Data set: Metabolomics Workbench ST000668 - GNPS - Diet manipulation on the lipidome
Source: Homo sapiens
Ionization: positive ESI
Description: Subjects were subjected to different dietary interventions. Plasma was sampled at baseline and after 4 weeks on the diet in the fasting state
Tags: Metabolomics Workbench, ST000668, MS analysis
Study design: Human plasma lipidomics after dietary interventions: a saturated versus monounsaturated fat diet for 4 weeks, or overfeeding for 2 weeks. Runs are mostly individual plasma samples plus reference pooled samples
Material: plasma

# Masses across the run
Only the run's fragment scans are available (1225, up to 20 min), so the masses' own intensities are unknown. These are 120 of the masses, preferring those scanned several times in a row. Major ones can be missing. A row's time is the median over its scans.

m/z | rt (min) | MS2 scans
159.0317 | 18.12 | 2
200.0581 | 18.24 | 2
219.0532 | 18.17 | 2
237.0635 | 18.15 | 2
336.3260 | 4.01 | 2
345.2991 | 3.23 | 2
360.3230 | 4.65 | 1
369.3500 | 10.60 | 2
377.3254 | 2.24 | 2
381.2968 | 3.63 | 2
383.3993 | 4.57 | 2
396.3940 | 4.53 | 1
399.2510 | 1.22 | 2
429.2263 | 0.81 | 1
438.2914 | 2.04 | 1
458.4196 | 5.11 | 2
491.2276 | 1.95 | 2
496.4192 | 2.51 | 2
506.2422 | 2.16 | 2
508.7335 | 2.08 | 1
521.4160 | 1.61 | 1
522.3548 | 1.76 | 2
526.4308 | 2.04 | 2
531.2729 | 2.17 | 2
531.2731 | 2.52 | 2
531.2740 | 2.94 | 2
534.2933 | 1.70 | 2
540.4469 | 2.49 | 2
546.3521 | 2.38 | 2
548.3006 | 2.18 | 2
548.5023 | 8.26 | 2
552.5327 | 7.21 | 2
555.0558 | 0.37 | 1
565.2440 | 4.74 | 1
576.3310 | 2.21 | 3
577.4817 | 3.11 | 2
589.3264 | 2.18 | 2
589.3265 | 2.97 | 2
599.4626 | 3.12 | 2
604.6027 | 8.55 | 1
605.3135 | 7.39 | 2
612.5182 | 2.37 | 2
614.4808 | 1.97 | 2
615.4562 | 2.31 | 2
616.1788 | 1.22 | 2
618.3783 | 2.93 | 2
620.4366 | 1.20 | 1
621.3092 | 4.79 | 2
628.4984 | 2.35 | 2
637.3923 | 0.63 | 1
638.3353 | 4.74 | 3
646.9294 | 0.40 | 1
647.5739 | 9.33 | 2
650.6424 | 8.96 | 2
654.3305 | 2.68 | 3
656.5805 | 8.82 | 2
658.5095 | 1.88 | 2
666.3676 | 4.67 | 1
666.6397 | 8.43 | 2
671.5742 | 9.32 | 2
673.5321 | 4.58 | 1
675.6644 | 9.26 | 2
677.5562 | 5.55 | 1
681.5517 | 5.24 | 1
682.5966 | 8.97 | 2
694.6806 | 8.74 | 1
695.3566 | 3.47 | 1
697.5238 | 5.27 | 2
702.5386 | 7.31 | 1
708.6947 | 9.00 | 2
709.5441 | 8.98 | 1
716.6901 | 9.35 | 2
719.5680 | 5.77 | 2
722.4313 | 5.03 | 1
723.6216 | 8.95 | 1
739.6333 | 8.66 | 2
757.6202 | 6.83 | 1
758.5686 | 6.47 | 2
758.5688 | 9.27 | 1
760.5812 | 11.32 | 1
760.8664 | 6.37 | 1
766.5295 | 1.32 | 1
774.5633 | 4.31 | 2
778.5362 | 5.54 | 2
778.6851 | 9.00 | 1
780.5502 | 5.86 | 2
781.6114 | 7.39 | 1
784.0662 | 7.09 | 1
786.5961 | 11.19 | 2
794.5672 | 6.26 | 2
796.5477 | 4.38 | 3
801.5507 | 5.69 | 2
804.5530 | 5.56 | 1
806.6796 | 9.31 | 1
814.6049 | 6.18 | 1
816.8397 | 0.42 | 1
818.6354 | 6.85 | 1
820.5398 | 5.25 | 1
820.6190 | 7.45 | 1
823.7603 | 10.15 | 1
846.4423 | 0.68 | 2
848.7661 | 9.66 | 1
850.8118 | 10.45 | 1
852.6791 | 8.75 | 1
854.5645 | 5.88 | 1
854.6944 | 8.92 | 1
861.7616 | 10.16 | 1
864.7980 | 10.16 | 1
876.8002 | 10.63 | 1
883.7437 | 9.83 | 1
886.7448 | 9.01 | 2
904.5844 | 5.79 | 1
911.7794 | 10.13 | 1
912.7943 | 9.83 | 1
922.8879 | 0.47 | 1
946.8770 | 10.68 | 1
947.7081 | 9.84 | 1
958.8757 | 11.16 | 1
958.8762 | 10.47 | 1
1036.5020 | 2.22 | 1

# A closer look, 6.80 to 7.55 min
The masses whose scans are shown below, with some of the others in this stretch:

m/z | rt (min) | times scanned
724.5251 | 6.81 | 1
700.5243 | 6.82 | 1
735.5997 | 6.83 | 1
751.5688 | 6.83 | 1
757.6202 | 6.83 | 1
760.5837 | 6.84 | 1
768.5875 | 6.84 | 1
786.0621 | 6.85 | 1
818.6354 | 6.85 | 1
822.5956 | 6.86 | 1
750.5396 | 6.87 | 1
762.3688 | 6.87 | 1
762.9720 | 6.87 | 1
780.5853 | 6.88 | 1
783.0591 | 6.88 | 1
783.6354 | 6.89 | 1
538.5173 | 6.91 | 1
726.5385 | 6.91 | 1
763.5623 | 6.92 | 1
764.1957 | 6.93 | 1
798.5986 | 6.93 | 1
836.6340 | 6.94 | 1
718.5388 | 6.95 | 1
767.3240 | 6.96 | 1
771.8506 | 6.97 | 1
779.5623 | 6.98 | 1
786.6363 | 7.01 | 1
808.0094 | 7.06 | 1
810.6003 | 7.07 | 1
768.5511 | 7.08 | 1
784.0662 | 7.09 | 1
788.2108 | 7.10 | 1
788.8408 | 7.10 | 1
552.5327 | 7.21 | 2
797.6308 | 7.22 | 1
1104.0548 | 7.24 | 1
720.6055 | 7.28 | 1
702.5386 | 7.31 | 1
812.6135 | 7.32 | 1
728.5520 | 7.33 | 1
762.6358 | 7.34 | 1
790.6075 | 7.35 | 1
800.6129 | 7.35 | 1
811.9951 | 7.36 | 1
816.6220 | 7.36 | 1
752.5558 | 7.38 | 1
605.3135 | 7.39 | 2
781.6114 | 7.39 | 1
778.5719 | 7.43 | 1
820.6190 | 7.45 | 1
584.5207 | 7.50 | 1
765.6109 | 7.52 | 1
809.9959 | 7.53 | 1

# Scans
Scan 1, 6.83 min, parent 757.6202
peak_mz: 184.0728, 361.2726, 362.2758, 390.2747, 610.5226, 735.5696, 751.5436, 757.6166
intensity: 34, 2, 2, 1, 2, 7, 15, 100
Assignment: Level 3: SM 38:2;O2 | C43H85N2O6P | [M+H]+.
Assigned peaks: 757.6166 = C43H86N2O6P+ (precursor); 390.2747 = C20H41NO4P+; 361.2726 = C23H37O3+; 184.0728 = C5H15NO4P+

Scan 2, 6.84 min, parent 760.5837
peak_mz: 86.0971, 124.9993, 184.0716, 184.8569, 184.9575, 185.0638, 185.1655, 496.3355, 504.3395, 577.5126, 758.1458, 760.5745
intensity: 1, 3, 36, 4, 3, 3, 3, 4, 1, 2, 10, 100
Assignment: [M+H]+ of PC 34:1, C42H82NO8P (rule-based lipid annotation).
Assigned peaks: 124.9993 = C2H6O4P+; 86.0971 = C5H12N+

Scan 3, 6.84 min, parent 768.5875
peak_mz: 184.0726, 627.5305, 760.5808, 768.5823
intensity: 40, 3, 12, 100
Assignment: [M+H]+ of PC O-36:4, C44H82NO7P (rule-based lipid annotation).
Assigned peaks: 768.5823 = C44H83NO7P+ (precursor); 627.5305 = C41H71O4+; 184.0726 = C5H15NO4P+

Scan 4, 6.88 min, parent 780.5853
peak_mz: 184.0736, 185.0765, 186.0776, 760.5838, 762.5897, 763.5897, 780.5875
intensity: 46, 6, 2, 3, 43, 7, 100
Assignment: Ion formula C45H83NO7P+; adduct and structure open. Class: Glycerophospholipids.
Assigned peaks: 780.5875 = C45H83NO7P+ (precursor); 763.5897 = C45H82NO6P+•; 184.0736 = C5H15NO4P+

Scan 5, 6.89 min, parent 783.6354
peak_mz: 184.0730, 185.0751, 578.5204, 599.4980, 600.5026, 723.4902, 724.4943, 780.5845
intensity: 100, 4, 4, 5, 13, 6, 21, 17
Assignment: Ion C45H88N2O6P+, likely [M+H]+ of C45H87N2O6P; structure open. Class: Sphingolipids.
Assigned peaks: 184.0730 = C5H15NO4P+

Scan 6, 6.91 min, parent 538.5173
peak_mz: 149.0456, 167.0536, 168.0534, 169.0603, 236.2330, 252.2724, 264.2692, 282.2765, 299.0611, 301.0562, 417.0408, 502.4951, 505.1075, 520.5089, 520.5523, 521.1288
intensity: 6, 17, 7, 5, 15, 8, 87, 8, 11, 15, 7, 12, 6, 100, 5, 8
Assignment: Fragments are those of a ceramide. Mass fits Cer 18:1;O2/16:0, C34H67NO3, as [M+H]+.
Assigned peaks: 520.5089 = C34H66NO2+ (H2O lost); 502.4951 = C34H64NO+ (2 H2O lost); 264.2692 = C18H34N+

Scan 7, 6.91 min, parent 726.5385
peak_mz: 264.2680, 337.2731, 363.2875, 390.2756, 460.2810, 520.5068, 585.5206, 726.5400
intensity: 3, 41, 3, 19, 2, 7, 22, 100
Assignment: Lipid PE O-36:4 (C41H76NO7P, [M+H]+); chains and positions are not fixed.
Assigned peaks: 726.5400 = C41H77NO7P+ (precursor); 585.5206 = C39H69O3+; 520.5068 = C34H66NO2+; 460.2810 = C23H43NO6P+; 390.2756 = C20H41NO4P+; 363.2875 = C23H39O3+; 337.2731 = C21H37O3+; 264.2680 = C18H34N+

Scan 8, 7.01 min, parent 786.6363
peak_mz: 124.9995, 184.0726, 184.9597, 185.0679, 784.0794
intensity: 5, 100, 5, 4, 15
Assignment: Level 4: C45H89NO7P+.
Assigned peaks: 184.0726 = C5H15NO4P+; 124.9995 = C2H6O4P+

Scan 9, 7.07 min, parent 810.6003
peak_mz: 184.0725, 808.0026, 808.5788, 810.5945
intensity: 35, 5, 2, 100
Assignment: [M+H]+ of PC 38:4, C46H84NO8P (rule-based lipid annotation).
Assigned peaks: 810.5945 = C46H85NO8P+ (precursor); 184.0725 = C5H15NO4P+

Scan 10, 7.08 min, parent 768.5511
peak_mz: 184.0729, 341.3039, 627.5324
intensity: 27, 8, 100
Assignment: Ion formula C43H79NO8P+; adduct and structure open. Class: Glycerophospholipids.
Assigned peaks: 627.5324 = C41H71O4+; 341.3039 = C21H41O3+; 184.0729 = C5H15NO4P+

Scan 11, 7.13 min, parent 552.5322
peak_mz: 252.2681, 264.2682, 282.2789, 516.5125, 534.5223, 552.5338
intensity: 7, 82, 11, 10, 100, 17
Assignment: Fragments are those of a ceramide. Mass fits Cer 18:1;O2/17:0, C35H69NO3, as [M+H]+.
Assigned peaks: 552.5338 = C35H70NO3+ (precursor); 534.5223 = C35H68NO2+ (H2O lost); 516.5125 = C35H66NO+ (2 H2O lost); 282.2789 = C18H36NO+; 264.2682 = C18H34N+; 252.2681 = C17H34N+

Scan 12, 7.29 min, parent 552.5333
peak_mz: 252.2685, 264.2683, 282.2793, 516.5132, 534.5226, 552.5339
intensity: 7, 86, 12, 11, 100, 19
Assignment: Fragments are those of a ceramide. Mass fits Cer 18:1;O2/17:0, C35H69NO3, as [M+H]+.
Assigned peaks: 552.5339 = C35H70NO3+ (precursor); 534.5226 = C35H68NO2+ (H2O lost); 516.5132 = C35H66NO+ (2 H2O lost); 282.2793 = C18H36NO+; 264.2683 = C18H34N+; 252.2685 = C17H34N+

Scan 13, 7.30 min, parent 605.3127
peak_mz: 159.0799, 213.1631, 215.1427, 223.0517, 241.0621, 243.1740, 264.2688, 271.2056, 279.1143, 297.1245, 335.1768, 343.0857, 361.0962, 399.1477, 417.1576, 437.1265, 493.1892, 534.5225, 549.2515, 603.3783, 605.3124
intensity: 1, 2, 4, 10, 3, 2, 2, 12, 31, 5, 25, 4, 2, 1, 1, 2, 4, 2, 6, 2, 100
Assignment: Formula C33H50O6P2, ion [M+H]+. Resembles Bis (2,4-di-tert-butylphenyl) pentaerythritol diphosphite (CC(C)(C)c1ccc(OP2OCC3(CO2)COP(Oc2ccc(C(C)(C)C)cc2C(C)(C)C)OC3)c(C(C)(C)C)c1) but not peak for peak; possibly an isomer.
Assigned peaks: 605.3124 = C33H51O6P2+ (precursor); 279.1143 = C15H20O3P+; 271.2056 = C19H27O+; 243.1740 = C17H23O+; 223.0517 = C11H12O3P+; 215.1427 = C15H19O+; 213.1631 = C16H21+; 159.0799 = C11H11O+

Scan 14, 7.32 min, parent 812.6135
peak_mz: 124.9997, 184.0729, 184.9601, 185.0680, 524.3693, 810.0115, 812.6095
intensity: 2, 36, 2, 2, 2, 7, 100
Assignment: Level 3: PC 38:3 | C46H86NO8P | [M+H]+.
Assigned peaks: 812.6095 = C46H87NO8P+ (precursor); 524.3693 = C26H55NO7P+; 184.0729 = C5H15NO4P+; 124.9997 = C2H6O4P+

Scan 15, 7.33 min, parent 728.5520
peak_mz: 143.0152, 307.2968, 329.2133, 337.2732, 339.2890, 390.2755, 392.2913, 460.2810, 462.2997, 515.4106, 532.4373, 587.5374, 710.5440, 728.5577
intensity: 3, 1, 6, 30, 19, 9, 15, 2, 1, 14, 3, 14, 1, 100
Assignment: Ion C41H79NO7P+, likely [M+H]+ of C41H78NO7P; structure open. Class: Glycerophospholipids.
Assigned peaks: 728.5577 = C41H79NO7P+ (precursor); 710.5440 = C41H77NO6P+ (H2O lost); 587.5374 = C39H71O3+; 532.4373 = C33H58NO4+; 462.2997 = C23H45NO6P+; 460.2810 = C23H43NO6P+; 392.2913 = C20H43NO4P+; 390.2755 = C20H41NO4P+; 339.2890 = C21H39O3+; 337.2732 = C21H37O3+

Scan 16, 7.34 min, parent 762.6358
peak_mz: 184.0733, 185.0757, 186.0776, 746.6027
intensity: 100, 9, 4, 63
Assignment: Level 3: PC O-35:0 | C43H88NO7P | [M+H]+.
Assigned peaks: 746.6027 = C42H85NO7P+ (CH4 lost); 184.0733 = C5H15NO4P+

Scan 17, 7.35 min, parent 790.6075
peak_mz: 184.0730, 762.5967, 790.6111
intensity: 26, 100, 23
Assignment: Tentative composition C45H86NNaO6P+. This ion alone may not settle the call.

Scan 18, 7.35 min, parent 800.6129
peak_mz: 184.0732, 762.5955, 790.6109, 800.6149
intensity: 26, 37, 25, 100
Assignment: Tentative composition C45H87NO8P+. Class: Glycerophospholipids.
Assigned peaks: 800.6149 = C45H87NO8P+ (precursor); 762.5955 = C42H85NO8P+ (C3H2 lost); 184.0732 = C5H15NO4P+

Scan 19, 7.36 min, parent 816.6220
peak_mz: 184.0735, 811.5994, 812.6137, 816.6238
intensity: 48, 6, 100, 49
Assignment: Tentative composition C47H88NNaO6P+. This ion alone may not settle the call. Much of the strong signal is not assigned to this ion.

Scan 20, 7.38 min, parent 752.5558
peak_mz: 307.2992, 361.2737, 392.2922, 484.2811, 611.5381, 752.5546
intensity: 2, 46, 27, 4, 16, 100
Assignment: Lipid PE O-38:5 (C43H78NO7P, [M+H]+); chains and positions are not fixed.
Assigned peaks: 752.5546 = C43H79NO7P+ (precursor); 611.5381 = C41H71O3+; 484.2811 = C25H43NO6P+; 361.2737 = C23H37O3+; 307.2992 = C21H39O+

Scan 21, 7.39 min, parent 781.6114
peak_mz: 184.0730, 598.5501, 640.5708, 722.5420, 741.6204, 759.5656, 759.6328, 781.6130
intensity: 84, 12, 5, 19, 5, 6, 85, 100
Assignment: Tentative composition C43H87N2NaO6P+. Class: Sphingolipids.
Assigned peaks: 781.6130 = C43H87N2NaO6P+ (precursor); 722.5420 = C40H78NNaO6P+ (C3H9N lost)

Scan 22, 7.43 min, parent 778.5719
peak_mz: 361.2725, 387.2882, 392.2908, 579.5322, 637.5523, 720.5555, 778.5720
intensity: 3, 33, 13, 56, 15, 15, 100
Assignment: Ion C45H81NO7P+, likely [M+H]+ of C45H80NO7P; structure open. Class: Glycerophospholipids.
Assigned peaks: 778.5720 = C45H81NO7P+ (precursor); 579.5322 = C37H71O4+; 392.2908 = C20H43NO4P+; 387.2882 = C25H39O3+; 361.2725 = C23H37O3+

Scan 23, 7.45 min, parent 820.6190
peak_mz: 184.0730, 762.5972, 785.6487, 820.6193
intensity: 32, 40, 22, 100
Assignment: [M+H]+ of PC O-40:6, C48H86NO7P (rule-based lipid annotation).
Assigned peaks: 820.6193 = C48H87NO7P+ (precursor); 184.0730 = C5H15NO4P+

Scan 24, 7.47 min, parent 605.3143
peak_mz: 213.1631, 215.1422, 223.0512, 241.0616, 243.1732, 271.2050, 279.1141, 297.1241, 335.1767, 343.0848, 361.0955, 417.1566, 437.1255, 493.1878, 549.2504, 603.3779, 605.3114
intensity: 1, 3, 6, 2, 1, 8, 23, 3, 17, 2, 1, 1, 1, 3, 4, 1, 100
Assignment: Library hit: Bis (2,4-di-tert-butylphenyl) pentaerythritol diphosphite; C33H50O6P2; [M+H]+; CC(C)(C)c1ccc(OP2OCC3(CO2)COP(Oc2ccc(C(C)(C)C)cc2C(C)(C)C)OC3)c(C(C)(C)C)c1.
Assigned peaks: 605.3114 = C33H51O6P2+ (precursor); 279.1141 = C15H20O3P+; 271.2050 = C19H27O+; 243.1732 = C17H23O+; 223.0512 = C11H12O3P+; 215.1422 = C15H19O+; 213.1631 = C16H21+

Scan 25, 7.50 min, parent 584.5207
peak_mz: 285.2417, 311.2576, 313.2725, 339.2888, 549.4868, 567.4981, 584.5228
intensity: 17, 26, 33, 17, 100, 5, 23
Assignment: Level 3: DG 32:1 | C35H66O5 | [M+NH4]+.
Assigned peaks: 584.5228 = C35H70NO5+ (precursor); 567.4981 = C35H67O5+ (NH3 lost); 549.4868 = C35H65O4+ (H2O + NH3 lost); 339.2888 = C21H39O3+; 313.2725 = C19H37O3+; 311.2576 = C19H35O3+; 285.2417 = C17H33O3+

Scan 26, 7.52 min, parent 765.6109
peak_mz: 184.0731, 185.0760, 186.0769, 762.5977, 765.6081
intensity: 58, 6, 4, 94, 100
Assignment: Tentative composition C41H86N2O8P+.

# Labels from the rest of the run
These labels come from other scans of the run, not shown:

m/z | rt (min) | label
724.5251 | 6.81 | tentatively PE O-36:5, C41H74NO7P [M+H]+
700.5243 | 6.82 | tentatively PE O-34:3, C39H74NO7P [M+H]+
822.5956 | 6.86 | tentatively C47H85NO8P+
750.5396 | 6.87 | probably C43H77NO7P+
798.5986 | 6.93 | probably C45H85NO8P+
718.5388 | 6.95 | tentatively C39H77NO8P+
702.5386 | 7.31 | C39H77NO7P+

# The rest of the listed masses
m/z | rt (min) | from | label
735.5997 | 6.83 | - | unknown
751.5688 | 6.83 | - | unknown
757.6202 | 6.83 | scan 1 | SM 38:2;O2, C43H85N2O6P [M+H]+
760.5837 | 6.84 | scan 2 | PC 34:1, C42H82NO8P [M+H]+
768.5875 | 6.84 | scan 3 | PC O-36:4, C44H82NO7P [M+H]+
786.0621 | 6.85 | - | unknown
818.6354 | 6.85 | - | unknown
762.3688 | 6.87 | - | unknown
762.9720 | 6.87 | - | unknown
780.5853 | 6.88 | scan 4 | C45H83NO7P+
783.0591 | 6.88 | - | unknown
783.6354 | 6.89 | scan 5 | probably C45H87N2O6P [M+H]+
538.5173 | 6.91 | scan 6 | Cer 18:1;O2/16:0, C34H67NO3 [M+H]+
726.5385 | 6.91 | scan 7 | PE O-36:4, C41H76NO7P [M+H]+
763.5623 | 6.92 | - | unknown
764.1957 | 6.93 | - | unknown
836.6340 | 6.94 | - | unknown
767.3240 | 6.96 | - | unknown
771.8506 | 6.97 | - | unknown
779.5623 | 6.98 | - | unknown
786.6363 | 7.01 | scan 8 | C45H89NO7P+
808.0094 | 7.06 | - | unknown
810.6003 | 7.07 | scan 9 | PC 38:4, C46H84NO8P [M+H]+
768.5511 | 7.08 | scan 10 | C43H79NO8P+
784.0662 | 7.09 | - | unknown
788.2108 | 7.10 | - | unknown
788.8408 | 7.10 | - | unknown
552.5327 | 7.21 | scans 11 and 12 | Cer 18:1;O2/17:0, C35H69NO3 [M+H]+
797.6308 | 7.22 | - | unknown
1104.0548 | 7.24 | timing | probably [2M+H]+ of the molecule that gives 552.5327 (Cer 18:1;O2/17:0)
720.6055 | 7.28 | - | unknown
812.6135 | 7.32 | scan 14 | PC 38:3, C46H86NO8P [M+H]+
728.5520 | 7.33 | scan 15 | probably C41H78NO7P [M+H]+
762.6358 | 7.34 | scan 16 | PC O-35:0, C43H88NO7P [M+H]+
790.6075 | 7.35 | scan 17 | tentatively C45H86NNaO6P+
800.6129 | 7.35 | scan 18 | tentatively C45H87NO8P+
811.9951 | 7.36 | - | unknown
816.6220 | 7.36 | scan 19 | tentatively C47H88NNaO6P+ (the spectrum may be mixed)
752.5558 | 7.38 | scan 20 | PE O-38:5, C43H78NO7P [M+H]+
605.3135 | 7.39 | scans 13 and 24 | putatively Bis (2,4-di-tert-butylphenyl) pentaerythritol diphosphite, C33H50O6P2 [M+H]+, usually a lab contaminant
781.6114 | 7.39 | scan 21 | tentatively C43H87N2NaO6P+
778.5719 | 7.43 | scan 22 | probably C45H80NO7P [M+H]+
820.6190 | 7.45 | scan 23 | PC O-40:6, C48H86NO7P [M+H]+
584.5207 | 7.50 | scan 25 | DG 32:1, C35H66O5 [M+NH4]+
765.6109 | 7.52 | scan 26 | tentatively C41H86N2O8P+
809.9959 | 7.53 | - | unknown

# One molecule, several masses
- At 7.21 min, 2 masses probably come from one molecule, Cer 18:1;O2/17:0 (C35H69NO3): 552.5327 [M+H]+ and 1104.0548 [2M+H]+.